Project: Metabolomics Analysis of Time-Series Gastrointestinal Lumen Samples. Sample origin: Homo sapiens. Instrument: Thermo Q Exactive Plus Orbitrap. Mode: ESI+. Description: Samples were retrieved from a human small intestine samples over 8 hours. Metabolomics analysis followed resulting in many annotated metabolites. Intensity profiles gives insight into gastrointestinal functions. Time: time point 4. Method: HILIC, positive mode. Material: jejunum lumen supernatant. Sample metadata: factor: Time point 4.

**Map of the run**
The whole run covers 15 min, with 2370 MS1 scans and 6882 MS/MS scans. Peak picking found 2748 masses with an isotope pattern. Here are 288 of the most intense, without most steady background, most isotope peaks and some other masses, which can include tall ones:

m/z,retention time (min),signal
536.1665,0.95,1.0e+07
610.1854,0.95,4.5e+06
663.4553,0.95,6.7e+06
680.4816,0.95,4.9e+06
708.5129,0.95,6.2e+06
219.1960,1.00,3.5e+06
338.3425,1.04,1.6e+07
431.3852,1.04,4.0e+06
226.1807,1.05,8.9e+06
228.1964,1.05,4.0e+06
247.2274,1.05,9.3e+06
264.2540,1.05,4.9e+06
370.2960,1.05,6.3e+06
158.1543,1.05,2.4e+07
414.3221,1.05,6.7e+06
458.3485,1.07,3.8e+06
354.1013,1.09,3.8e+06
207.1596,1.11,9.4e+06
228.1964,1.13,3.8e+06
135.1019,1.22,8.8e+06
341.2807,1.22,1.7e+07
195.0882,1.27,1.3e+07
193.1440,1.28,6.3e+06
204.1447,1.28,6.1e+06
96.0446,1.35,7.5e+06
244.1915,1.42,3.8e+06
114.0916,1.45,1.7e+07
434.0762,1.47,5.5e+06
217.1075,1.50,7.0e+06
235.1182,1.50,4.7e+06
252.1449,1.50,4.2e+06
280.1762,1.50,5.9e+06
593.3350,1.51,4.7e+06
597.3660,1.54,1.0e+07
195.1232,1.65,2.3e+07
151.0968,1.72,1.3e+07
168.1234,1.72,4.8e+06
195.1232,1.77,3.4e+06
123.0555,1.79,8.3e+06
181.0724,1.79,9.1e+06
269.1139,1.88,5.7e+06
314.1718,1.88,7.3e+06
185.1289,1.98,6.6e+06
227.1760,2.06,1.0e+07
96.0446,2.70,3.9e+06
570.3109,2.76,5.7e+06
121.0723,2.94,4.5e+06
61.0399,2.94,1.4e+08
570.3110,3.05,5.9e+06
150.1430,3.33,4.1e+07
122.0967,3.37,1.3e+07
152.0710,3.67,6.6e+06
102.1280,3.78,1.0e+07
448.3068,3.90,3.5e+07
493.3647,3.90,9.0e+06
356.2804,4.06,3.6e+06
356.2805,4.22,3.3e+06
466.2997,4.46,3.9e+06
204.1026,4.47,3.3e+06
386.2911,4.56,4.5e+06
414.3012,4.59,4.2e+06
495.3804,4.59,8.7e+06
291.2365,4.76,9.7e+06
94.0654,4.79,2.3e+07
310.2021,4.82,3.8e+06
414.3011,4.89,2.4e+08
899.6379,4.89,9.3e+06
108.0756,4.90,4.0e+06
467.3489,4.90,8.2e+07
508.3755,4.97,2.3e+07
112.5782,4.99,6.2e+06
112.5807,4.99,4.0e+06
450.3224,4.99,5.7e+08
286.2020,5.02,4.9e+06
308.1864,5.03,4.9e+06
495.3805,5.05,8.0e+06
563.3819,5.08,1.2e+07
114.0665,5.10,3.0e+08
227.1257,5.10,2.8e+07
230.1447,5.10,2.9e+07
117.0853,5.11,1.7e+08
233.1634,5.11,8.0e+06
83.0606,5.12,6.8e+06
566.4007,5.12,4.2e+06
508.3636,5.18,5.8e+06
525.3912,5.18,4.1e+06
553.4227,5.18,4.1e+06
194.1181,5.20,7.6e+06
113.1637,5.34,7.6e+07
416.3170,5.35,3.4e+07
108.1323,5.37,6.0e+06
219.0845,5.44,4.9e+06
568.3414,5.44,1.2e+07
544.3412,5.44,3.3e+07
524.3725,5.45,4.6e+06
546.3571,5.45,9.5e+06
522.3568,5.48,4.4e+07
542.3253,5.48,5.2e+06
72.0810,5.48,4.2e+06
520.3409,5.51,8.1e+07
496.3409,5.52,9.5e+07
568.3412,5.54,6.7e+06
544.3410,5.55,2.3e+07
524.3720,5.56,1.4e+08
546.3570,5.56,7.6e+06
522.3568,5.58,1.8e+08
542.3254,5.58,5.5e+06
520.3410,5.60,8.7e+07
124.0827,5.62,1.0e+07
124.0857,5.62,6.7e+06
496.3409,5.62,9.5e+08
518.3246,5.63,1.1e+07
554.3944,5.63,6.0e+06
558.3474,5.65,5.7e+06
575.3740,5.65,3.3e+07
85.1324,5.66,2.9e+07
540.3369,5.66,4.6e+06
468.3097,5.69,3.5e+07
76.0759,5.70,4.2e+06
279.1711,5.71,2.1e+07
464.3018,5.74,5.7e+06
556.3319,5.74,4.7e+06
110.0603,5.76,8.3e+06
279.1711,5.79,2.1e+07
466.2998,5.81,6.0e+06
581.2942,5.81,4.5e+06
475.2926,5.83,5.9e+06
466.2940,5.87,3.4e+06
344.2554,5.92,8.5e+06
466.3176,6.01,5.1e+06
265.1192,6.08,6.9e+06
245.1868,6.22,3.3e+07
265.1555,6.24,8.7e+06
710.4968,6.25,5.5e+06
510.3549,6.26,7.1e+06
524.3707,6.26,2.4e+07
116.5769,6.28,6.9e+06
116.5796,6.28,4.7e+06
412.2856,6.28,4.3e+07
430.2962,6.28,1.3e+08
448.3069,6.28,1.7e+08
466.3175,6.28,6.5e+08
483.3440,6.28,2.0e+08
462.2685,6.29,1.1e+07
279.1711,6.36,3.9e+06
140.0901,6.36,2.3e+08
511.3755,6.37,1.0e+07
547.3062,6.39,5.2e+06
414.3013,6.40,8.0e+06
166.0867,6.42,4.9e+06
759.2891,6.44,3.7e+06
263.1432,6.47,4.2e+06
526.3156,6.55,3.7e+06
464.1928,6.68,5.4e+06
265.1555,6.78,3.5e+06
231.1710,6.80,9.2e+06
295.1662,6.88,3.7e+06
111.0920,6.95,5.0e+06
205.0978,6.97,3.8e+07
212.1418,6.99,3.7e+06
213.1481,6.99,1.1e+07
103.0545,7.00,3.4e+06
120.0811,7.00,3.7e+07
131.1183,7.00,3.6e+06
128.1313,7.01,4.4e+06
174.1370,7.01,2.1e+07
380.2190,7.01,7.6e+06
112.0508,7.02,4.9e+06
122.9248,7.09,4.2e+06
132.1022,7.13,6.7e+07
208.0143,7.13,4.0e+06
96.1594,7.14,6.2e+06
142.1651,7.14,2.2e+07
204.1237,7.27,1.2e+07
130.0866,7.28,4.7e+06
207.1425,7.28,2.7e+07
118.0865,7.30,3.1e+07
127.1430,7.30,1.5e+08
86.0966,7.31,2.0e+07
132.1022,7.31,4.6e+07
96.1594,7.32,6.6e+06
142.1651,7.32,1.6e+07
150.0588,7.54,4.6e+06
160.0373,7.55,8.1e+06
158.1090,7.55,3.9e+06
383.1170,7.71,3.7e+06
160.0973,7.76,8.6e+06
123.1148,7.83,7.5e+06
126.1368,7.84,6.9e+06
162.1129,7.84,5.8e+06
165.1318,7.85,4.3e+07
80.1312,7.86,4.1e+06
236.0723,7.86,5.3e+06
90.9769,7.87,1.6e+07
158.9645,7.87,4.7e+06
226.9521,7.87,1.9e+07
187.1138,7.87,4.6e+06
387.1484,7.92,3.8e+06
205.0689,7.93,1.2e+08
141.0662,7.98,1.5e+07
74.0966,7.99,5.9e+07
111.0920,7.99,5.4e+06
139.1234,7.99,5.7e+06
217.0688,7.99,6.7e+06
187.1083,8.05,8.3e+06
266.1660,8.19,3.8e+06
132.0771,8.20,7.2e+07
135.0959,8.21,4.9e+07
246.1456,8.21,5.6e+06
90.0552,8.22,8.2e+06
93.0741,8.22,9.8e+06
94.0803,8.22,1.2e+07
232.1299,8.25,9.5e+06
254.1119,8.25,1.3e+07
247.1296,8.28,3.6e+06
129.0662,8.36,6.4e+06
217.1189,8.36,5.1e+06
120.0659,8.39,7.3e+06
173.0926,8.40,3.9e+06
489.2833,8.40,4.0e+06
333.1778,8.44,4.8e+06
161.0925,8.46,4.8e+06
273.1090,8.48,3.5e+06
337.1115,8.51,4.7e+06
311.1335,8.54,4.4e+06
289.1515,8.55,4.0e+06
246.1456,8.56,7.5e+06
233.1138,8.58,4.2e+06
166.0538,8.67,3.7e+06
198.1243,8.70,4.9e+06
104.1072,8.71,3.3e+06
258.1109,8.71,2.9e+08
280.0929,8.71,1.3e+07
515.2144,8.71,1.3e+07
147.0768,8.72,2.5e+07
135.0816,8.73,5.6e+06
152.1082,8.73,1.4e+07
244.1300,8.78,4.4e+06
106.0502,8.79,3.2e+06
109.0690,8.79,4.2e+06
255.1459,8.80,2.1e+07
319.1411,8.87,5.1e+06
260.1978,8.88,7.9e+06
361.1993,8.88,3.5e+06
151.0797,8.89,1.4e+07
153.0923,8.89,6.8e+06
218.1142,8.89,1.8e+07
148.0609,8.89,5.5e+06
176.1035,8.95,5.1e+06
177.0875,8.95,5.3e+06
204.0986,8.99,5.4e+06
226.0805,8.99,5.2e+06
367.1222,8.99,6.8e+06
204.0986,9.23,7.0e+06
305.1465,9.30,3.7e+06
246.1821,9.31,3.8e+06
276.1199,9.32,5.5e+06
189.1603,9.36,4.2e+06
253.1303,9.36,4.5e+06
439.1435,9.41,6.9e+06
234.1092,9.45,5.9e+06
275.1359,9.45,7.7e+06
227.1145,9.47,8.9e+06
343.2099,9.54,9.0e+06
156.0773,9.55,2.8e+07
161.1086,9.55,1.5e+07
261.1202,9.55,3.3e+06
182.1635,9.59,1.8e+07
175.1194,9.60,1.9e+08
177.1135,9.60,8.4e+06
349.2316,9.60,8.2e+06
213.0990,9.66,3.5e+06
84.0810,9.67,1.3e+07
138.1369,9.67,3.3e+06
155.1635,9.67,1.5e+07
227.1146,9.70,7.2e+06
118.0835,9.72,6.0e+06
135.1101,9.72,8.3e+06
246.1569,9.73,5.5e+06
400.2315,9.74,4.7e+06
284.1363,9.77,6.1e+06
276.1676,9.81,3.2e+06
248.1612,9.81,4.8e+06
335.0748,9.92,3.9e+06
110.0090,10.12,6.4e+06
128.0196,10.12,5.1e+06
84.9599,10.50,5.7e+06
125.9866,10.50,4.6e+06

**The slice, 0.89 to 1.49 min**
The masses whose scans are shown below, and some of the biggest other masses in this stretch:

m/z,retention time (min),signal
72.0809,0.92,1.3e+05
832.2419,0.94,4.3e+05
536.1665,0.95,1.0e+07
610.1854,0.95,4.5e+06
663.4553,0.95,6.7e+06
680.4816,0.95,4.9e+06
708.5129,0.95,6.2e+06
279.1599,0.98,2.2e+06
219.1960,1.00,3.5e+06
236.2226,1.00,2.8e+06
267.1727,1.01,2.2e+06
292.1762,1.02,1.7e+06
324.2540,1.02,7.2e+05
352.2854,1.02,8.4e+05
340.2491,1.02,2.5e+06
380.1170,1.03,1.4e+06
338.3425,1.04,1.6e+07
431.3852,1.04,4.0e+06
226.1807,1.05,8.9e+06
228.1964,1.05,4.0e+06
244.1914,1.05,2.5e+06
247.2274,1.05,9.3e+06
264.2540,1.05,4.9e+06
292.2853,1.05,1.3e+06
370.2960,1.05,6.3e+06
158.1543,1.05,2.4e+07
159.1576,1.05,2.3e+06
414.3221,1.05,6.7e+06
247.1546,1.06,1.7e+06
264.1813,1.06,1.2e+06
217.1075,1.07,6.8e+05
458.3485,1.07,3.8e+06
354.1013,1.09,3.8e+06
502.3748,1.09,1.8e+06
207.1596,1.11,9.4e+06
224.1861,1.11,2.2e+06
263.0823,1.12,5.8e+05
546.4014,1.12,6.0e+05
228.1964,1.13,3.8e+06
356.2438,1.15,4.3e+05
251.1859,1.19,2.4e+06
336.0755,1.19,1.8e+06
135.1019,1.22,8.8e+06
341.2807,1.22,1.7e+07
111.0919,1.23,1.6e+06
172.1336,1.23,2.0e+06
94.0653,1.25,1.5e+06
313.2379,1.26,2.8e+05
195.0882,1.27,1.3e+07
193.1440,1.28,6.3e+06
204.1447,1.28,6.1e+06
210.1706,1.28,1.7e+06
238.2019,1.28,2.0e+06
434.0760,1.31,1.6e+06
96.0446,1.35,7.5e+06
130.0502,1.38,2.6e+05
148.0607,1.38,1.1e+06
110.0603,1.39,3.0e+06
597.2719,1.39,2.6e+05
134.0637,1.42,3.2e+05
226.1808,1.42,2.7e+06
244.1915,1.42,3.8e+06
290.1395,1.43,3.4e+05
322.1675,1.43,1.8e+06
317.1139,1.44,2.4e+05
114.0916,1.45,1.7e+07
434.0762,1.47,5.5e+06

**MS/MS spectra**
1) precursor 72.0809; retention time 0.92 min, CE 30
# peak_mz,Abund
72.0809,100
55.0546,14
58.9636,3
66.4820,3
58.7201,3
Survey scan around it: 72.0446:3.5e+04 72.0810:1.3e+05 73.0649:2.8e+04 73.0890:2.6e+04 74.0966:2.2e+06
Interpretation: Composition C4H10N+; not identified further. This scan alone may not settle the call.
Peaks:
72.0809: precursor
55.0546: C4H7+ loss of NH3

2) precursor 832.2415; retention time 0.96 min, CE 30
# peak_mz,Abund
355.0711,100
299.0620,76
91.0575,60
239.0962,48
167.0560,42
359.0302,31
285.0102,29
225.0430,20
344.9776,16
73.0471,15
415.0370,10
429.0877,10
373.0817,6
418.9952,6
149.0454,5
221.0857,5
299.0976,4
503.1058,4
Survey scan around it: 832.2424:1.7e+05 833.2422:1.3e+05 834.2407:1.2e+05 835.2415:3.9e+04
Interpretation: Reads as siloxane background ion.

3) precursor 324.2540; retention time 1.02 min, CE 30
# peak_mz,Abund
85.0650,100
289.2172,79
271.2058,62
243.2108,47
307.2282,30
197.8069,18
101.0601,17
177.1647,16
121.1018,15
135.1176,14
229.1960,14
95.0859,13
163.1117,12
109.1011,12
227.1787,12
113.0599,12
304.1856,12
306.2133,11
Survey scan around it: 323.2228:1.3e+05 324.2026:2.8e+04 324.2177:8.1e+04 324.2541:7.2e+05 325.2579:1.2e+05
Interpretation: Composition C19H34NO3+; not identified further. This scan alone may not settle the call.
Peaks:
307.2282: C19H31O3+ loss of NH3
289.2172: C19H29O2+ loss of H2O + NH3
271.2058: C19H27O+ loss of 2 H2O + NH3
243.2108: C18H27+
229.1960: C17H25+
177.1647: C13H21+
163.1117: C11H15O+
135.1176: C10H15+
121.1018: C9H13+
113.0599: C6H9O2+
109.1011: C8H13+
101.0601: C5H9O2+
95.0859: C7H11+
85.0650: C5H9O+

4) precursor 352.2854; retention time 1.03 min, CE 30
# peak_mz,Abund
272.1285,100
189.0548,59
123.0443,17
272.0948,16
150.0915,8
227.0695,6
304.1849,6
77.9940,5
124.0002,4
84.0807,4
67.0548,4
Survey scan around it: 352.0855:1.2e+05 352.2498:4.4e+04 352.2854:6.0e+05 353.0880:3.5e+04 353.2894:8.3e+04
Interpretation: Composition C21H38NO3+; not identified further. This scan alone may not settle the call. Some main peaks are unassigned, so the spectrum may be mixed.

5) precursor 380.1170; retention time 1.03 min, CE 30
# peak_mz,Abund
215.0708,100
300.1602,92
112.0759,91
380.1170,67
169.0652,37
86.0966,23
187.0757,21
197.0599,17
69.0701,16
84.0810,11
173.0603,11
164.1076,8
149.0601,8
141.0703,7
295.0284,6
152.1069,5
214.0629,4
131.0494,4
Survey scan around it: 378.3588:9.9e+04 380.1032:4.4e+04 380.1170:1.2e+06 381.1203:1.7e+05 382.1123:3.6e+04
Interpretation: Likely formula C18H21NO6S ([M+H]+, ion C18H22NO6S+).
Candidates for C18H21NO6S [M+H]+, with the chance of each:
O=C(C=CC=CC=Cc1ccc(OS(=O)(=O)O)c(O)c1)N1CCCCC1 (in silico) (5%)
O=C(C=CC=CC=Cc1ccc(O)c(OS(=O)(=O)O)c1)N1CCCCC1 (in silico) (5%)
none of these (90%)
Peaks:
380.1170: precursor
300.1602: C18H22NO3+ loss of SO3
295.0284: C13H11O6S+ loss of C5H11N
215.0708: C13H11O3+
197.0599: C13H9O2+
187.0757: C12H11O2+
173.0603: C11H9O2+
169.0652: C12H9O+
164.1076: C10H14NO+
152.1069: C9H14NO+
149.0601: C9H9O2+
141.0703: C11H9+
131.0494: C9H7O+
112.0759: C6H10NO+
86.0966: C5H12N+
84.0810: C5H10N+
69.0701: C5H9+

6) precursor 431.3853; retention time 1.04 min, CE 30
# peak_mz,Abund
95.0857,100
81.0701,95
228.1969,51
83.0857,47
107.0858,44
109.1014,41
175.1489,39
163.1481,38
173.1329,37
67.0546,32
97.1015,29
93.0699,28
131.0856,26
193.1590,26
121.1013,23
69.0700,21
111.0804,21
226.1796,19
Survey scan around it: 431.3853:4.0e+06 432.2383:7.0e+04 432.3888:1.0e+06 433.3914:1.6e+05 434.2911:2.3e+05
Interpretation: Tentative composition C24H51N2O4+. This scan alone may not settle the call.
Peaks:
228.1969: C13H26NO2+
193.1590: C13H21O+
175.1489: C13H19+
173.1329: C13H17+
163.1481: C12H19+
131.0856: C10H11+
121.1013: C9H13+
111.0804: C7H11O+
109.1014: C8H13+
107.0858: C8H11+
97.1015: C7H13+
95.0857: C7H11+
93.0699: C7H9+
83.0857: C6H11+
81.0701: C6H9+
69.0700: C5H9+
67.0546: C5H7+

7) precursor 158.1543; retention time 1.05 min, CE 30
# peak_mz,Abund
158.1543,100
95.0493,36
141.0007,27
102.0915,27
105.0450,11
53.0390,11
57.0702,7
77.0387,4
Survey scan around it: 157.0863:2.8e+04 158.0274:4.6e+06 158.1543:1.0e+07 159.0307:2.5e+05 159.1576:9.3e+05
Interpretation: Likely formula C9H19NO ([M+H]+, ion C9H20NO+).

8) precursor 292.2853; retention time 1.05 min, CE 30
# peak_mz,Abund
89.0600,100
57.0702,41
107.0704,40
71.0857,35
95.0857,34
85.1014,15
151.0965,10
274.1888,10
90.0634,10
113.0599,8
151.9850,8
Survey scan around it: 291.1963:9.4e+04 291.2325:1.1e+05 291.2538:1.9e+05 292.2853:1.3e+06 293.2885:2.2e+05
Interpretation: [M+NH4]+ of C16H34O3; probably 2-(2-dodecoxyethoxy)ethanol, CCCCCCCCCCCCOCCOCCO or a near isomer. Class: Organooxygen compounds.
Peaks:
107.0704: C4H11O3+
95.0857: C7H11+
85.1014: C6H13+
71.0857: C5H11+
57.0702: C4H9+

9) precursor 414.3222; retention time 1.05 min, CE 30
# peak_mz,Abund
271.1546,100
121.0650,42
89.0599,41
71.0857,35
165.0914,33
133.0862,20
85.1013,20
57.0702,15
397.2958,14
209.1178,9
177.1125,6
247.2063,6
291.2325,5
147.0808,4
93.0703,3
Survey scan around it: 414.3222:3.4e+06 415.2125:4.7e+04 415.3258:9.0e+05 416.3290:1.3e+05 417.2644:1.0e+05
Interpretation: Likely formula C23H40O5 ([M+NH4]+, ion C23H44NO5+).
Peaks:
397.2958: C23H41O5+ loss of NH3
271.1546: C14H23O5+
209.1178: C12H17O3+
165.0914: C10H13O2+
147.0808: C10H11O+
121.0650: C8H9O+
85.1013: C6H13+
71.0857: C5H11+
57.0702: C4H9+

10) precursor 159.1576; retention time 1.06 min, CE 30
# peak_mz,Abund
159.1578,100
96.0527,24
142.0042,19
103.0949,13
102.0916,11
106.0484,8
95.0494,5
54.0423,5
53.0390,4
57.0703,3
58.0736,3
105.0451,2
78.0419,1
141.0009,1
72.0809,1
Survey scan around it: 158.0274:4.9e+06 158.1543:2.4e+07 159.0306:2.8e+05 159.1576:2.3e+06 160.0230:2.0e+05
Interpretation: Tentative composition C9H20NO+. What was isolated is the M+1 isotope of that ion.

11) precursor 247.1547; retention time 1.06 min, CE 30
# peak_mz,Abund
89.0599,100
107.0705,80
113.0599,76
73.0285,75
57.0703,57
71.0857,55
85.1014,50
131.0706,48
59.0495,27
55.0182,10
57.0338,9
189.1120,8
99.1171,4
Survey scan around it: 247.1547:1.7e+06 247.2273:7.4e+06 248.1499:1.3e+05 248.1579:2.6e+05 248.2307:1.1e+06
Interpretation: Tentative composition C12H23O5+. The spectrum may be mixed.
Peaks:
189.1120: C9H17O4+ loss of C3H6O
131.0706: C6H11O3+
113.0599: C6H9O2+
107.0705: C4H11O3+
99.1171: C7H15+
89.0599: C4H9O2+
85.1014: C6H13+
73.0285: C3H5O2+
71.0857: C5H11+
59.0495: C3H7O+
57.0703: C4H9+
57.0338: C3H5O+
55.0182: C3H3O+

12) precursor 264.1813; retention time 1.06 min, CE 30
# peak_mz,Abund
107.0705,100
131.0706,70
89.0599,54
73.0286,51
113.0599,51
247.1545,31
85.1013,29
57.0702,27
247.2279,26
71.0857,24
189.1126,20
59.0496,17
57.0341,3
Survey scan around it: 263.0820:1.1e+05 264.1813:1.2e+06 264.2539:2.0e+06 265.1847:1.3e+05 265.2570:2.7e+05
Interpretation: Tentative composition C12H26NO5+. The spectrum may be mixed.
Peaks:
247.1545: C12H23O5+ loss of NH3
189.1126: C9H17O4+ loss of C3H9NO
131.0706: C6H11O3+
113.0599: C6H9O2+
107.0705: C4H11O3+
89.0599: C4H9O2+
85.1013: C6H13+
73.0286: C3H5O2+
71.0857: C5H11+
59.0496: C3H7O+
57.0702: C4H9+

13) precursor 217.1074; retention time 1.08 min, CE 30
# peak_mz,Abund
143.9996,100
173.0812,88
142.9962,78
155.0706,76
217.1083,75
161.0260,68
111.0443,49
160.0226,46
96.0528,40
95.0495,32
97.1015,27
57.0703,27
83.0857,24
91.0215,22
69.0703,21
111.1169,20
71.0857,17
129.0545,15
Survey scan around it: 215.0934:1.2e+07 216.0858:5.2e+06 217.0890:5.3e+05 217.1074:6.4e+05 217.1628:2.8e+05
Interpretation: Tentative composition C10H17O5+. The spectrum may be mixed.
Candidates for C10H16O5 [M+H]+, with the chance of each:
Lactone G (AA-DEG), O=C1CCCCC(=O)OCCOCCO1 (49%)
none of these (51%)
Peaks:
217.1083: precursor
173.0812: C8H13O4+ loss of C2H4O
155.0706: C8H11O3+ loss of C2H6O2
129.0545: C6H9O3+ loss of C4H8O2
111.1169: C8H15+
111.0443: C6H7O2+
97.1015: C7H13+
95.0495: C6H7O+
83.0857: C6H11+
71.0857: C5H11+
69.0703: C5H9+
57.0703: C4H9+

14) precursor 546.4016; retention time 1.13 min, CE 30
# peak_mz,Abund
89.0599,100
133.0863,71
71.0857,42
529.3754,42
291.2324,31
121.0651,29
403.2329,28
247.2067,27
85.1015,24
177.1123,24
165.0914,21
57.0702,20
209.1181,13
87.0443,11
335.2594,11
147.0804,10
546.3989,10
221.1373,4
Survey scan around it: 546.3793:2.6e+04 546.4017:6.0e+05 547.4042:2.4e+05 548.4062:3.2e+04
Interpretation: Tentatively CCCCCCCCCc1ccc(OCCOCCOCCOCCOCCOCCOCCO)cc1 (C29H52O8, [M+NH4]+). Class: Phenol ethers.
Candidates for C29H52O8 [M+NH4]+, with the chance of each:
CCCCCCCCCc1ccc(OCCOCCOCCOCCOCCOCCOCCO)cc1 (56%)
CCCCCCC(C)(C)c1ccc(OCCOCCOCCOCCOCCOCCOCCO)cc1 (9%)
CCC(C)CCC(CC)c1ccc(OCCOCCOCCOCCOCCOCCOCCO)cc1 (4%)
none of these (31%)
Peaks:
546.3989: precursor
529.3754: C29H53O8+ loss of NH3
403.2329: C20H35O8+
291.2324: C19H31O2+
247.2067: C17H27O+
209.1181: C12H17O3+
165.0914: C10H13O2+
147.0804: C10H11O+
121.0651: C8H9O+
87.0443: C4H7O2+
85.1015: C6H13+
71.0857: C5H11+
57.0702: C4H9+

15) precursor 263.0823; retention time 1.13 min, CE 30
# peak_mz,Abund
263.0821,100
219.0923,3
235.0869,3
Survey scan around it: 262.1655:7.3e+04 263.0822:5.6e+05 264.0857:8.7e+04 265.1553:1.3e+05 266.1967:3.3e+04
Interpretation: Likely formula C16H10N2O2 ([M+H]+, ion C16H11N2O2+).
Peaks:
263.0821: precursor
235.0869: C15H11N2O+ loss of CO
219.0923: C15H11N2+ loss of CO2

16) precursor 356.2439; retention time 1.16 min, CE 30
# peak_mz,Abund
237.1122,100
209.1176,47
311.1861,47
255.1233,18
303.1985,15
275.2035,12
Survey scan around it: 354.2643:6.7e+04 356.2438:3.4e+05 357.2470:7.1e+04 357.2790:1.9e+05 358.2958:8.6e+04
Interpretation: Likely formula C19H30O5 ([M+NH4]+, ion C19H34NO5+).

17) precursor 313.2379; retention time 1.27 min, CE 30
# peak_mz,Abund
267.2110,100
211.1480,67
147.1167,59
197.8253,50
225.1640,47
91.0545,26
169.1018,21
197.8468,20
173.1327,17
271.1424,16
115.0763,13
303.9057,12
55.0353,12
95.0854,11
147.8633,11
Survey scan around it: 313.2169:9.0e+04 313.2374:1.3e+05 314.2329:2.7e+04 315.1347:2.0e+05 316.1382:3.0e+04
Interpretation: Tentative composition C18H33O4+. This ion alone may not settle the call.
Peaks:
225.1640: C17H21+
211.1480: C16H19+
169.1018: C13H13+
147.1167: C11H15+
115.0763: C6H11O2+
95.0854: C7H11+
91.0545: C7H7+

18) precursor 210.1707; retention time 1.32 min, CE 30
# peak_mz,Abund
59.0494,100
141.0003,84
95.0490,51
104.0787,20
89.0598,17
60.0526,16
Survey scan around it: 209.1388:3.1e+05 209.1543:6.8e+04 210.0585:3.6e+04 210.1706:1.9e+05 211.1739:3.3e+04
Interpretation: Likely formula C9H20O4 ([M+NH4]+, ion C9H24NO4+). Class: Organooxygen compounds.
Peaks:
95.0490: C6H7O+
89.0598: C4H9O2+
59.0494: C3H7O+

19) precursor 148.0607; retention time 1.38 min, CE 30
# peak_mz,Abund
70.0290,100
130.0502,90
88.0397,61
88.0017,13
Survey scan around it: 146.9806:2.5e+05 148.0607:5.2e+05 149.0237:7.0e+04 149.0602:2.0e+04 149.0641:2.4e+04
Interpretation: Likely formula C5H9NO4 ([M+H]+, ion C5H10NO4+).
Peaks:
130.0502: C5H8NO3+ loss of H2O
88.0397: C3H6NO2+ loss of C2H4O2
70.0290: C3H4NO+ loss of C2H6O3

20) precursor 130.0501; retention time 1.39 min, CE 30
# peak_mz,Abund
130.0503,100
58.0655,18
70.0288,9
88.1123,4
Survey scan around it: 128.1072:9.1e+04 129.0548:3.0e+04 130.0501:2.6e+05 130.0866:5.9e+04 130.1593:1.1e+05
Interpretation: Likely formula C5H7NO3 ([M+H]+, ion C5H8NO3+).
Candidates for C5H7NO3 [M+H]+, with the chance of each:
dimethadione, CC1(C)OC(=O)N=C1O (37%)
2-oxo-2-(prop-1-en-2-ylamino)acetic acid, C=C(C)NC(=O)C(=O)O (3%)
none of these (60%)
Peaks:
130.0503: precursor
70.0288: C3H4NO+ loss of C2H4O2
58.0655: C3H8N+ loss of C2O3

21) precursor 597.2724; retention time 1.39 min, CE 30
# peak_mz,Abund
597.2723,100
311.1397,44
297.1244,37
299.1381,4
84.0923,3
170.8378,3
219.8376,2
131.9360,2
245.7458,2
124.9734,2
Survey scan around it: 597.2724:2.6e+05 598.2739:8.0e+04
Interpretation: Tentative composition C34H37N4O6+.
Peaks:
597.2723: precursor
311.1397: C18H19N2O3+
297.1244: C17H17N2O3+

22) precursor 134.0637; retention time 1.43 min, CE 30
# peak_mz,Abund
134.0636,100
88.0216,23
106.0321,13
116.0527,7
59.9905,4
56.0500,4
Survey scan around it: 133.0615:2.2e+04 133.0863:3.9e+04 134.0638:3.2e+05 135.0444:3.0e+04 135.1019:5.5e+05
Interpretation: Likely formula C5H11NOS ([M+H]+, ion C5H12NOS+).
Peaks:
134.0636: precursor
116.0527: C5H10NS+ loss of H2O
106.0321: C3H8NOS+ loss of C2H4
88.0216: C3H6NS+ loss of C2H6O
59.9905: CH2NS+ loss of C4H10O
56.0500: C3H6N+ loss of C2H6OS

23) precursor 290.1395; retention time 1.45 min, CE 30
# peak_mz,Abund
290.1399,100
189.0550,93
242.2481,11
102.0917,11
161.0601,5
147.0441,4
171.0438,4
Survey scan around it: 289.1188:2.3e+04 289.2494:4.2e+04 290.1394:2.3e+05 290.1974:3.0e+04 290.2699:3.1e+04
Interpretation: Composition C16H20NO4+; not identified further.
Peaks:
290.1399: precursor
189.0550: C11H9O3+
171.0438: C11H7O2+
161.0601: C10H9O2+
147.0441: C9H7O2+
102.0917: C5H12NO+

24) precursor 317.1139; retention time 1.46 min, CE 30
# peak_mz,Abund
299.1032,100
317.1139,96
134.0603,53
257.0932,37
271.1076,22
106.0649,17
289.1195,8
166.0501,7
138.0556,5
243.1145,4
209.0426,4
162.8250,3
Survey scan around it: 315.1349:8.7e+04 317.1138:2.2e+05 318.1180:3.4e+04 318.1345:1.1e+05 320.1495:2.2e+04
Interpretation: Composition C16H17N2O5+; not identified further.
Candidates for C16H16N2O5 [M+H]+, with the chance of each:
COc1cc2c(cc1O)NC(=O)C1CC(C=CCO)=CN1C2=O (in silico) (13%)
none of these (87%)
Peaks:
317.1139: precursor
299.1032: C16H15N2O4+ loss of H2O
289.1195: C15H17N2O4+ loss of CO
271.1076: C15H15N2O3+ loss of CH2O2
257.0932: C14H13N2O3+ loss of C2H4O2
166.0501: C8H8NO3+
138.0556: C7H8NO2+
134.0603: C8H8NO+
106.0649: C7H8N+

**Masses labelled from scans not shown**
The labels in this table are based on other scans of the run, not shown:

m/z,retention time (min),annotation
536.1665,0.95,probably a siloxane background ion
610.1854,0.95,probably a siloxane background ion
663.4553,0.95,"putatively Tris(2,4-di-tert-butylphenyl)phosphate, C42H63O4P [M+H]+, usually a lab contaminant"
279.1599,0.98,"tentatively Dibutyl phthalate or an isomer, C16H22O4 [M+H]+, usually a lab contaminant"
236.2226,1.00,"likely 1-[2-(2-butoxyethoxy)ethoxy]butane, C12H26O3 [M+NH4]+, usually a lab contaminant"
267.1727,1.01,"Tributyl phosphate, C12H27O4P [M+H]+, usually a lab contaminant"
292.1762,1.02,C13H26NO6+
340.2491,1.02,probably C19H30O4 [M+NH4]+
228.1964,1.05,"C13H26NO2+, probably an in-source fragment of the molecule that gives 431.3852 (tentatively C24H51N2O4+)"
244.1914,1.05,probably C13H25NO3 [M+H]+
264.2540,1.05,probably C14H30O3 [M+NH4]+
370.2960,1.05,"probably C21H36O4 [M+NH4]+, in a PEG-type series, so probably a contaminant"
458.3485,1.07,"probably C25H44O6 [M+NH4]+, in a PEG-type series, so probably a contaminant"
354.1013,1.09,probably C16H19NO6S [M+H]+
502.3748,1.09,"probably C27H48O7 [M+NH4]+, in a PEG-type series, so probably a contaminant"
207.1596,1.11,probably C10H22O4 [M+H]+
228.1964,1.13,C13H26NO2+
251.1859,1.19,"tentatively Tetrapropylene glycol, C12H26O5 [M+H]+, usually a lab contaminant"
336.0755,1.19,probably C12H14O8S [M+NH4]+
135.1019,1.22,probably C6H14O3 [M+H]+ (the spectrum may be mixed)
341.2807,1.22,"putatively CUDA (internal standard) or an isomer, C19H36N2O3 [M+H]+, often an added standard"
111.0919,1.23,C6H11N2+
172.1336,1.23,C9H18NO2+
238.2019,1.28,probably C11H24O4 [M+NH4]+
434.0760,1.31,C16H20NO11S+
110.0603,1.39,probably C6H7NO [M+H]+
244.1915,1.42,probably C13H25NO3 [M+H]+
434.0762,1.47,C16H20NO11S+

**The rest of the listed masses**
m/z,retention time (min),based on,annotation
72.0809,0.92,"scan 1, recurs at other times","probably C4H10N+ (perhaps background, or a peak's tail)"
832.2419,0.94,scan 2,probably a siloxane background ion
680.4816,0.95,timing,"probably [M+NH4]+ of the molecule that gives 663.4553 (putatively Tris(2,4-di-tert-butylphenyl)phosphate), usually a lab contaminant"
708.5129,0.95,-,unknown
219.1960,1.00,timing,"probably [M+H]+ of the molecule that gives 236.2226 (likely 1-[2-(2-butoxyethoxy)ethoxy]butane), usually a lab contaminant"
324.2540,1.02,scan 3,probably C19H34NO3+
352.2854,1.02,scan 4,probably C21H38NO3+ (the spectrum may be mixed)
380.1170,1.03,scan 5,probably C18H21NO6S [M+H]+
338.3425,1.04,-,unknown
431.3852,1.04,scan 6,tentatively C24H51N2O4+
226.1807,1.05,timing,probably [M+H-H2O]+ of the molecule that gives 244.1914 (C13H25NO3)
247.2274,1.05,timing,probably [M+H]+ of the molecule that gives 264.2540 (C14H30O3)
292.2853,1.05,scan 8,"likely 2-(2-dodecoxyethoxy)ethanol or an isomer, C16H34O3 [M+NH4]+, usually a lab contaminant"
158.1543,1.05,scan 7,probably C9H19NO [M+H]+
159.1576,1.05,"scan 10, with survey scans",probably an isotope peak of 158.1543
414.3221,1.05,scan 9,"probably C23H40O5 [M+NH4]+, in a PEG-type series, so probably a contaminant"
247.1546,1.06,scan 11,tentatively C12H23O5+ (the spectrum may be mixed)
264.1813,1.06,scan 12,tentatively C12H26NO5+ (the spectrum may be mixed)
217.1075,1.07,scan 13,tentatively C10H17O5+ (the spectrum may be mixed)
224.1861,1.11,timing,probably [M+NH4]+ of the molecule that gives 207.1596 (C10H22O4)
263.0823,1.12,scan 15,probably C16H10N2O2 [M+H]+
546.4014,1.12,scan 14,"tentatively CCCCCCCCCc1ccc(OCCOCCOCCOCCOCCOCCOCCO)cc1, C29H52O8 [M+NH4]+, usually a lab contaminant"
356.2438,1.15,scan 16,probably C19H30O5 [M+NH4]+
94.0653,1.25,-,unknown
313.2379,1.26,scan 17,tentatively C18H33O4+
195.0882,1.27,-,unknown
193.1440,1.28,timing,probably [M+H]+ of the molecule that gives 210.1706 (C9H20O4)
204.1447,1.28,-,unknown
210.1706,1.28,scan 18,probably C9H20O4 [M+NH4]+
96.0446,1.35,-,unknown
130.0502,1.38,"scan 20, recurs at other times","probably C5H7NO3 [M+H]+ (perhaps background, or a peak's tail)"
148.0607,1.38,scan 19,probably C5H9NO4 [M+H]+
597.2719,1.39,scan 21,tentatively C34H37N4O6+
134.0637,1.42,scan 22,probably C5H11NOS [M+H]+
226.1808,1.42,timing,probably [M+H-H2O]+ of the molecule that gives 244.1915 (C13H25NO3)
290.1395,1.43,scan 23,C16H20NO4+
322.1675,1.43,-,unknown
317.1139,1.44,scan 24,C16H17N2O5+
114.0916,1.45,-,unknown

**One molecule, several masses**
- At 0.95 min, 2 masses probably come from one molecule, putatively Tris(2,4-di-tert-butylphenyl)phosphate (C42H63O4P), usually a lab contaminant: 663.4553 [M+H]+ and 680.4816 [M+NH4]+.
- At 1.00 min, 2 masses probably come from one molecule, likely 1-[2-(2-butoxyethoxy)ethoxy]butane (C12H26O3), usually a lab contaminant: 236.2226 [M+NH4]+ and 219.1960 [M+H]+.
- At 1.05 min, 2 masses probably come from one molecule, C14H30O3: 264.2540 [M+NH4]+ and 247.2274 [M+H]+.
- At 1.05 min, 2 masses probably come from one molecule, C13H25NO3: 244.1914 [M+H]+ and 226.1807 [M+H-H2O]+.
- At 1.11 min, 2 masses probably come from one molecule, C10H22O4: 207.1596 [M+H]+ and 224.1861 [M+NH4]+.
- At 1.28 min, 2 masses probably come from one molecule, C9H20O4: 210.1706 [M+NH4]+ and 193.1440 [M+H]+.
- At 1.42 min, 2 masses probably come from one molecule, C13H25NO3: 244.1915 [M+H]+ and 226.1808 [M+H-H2O]+.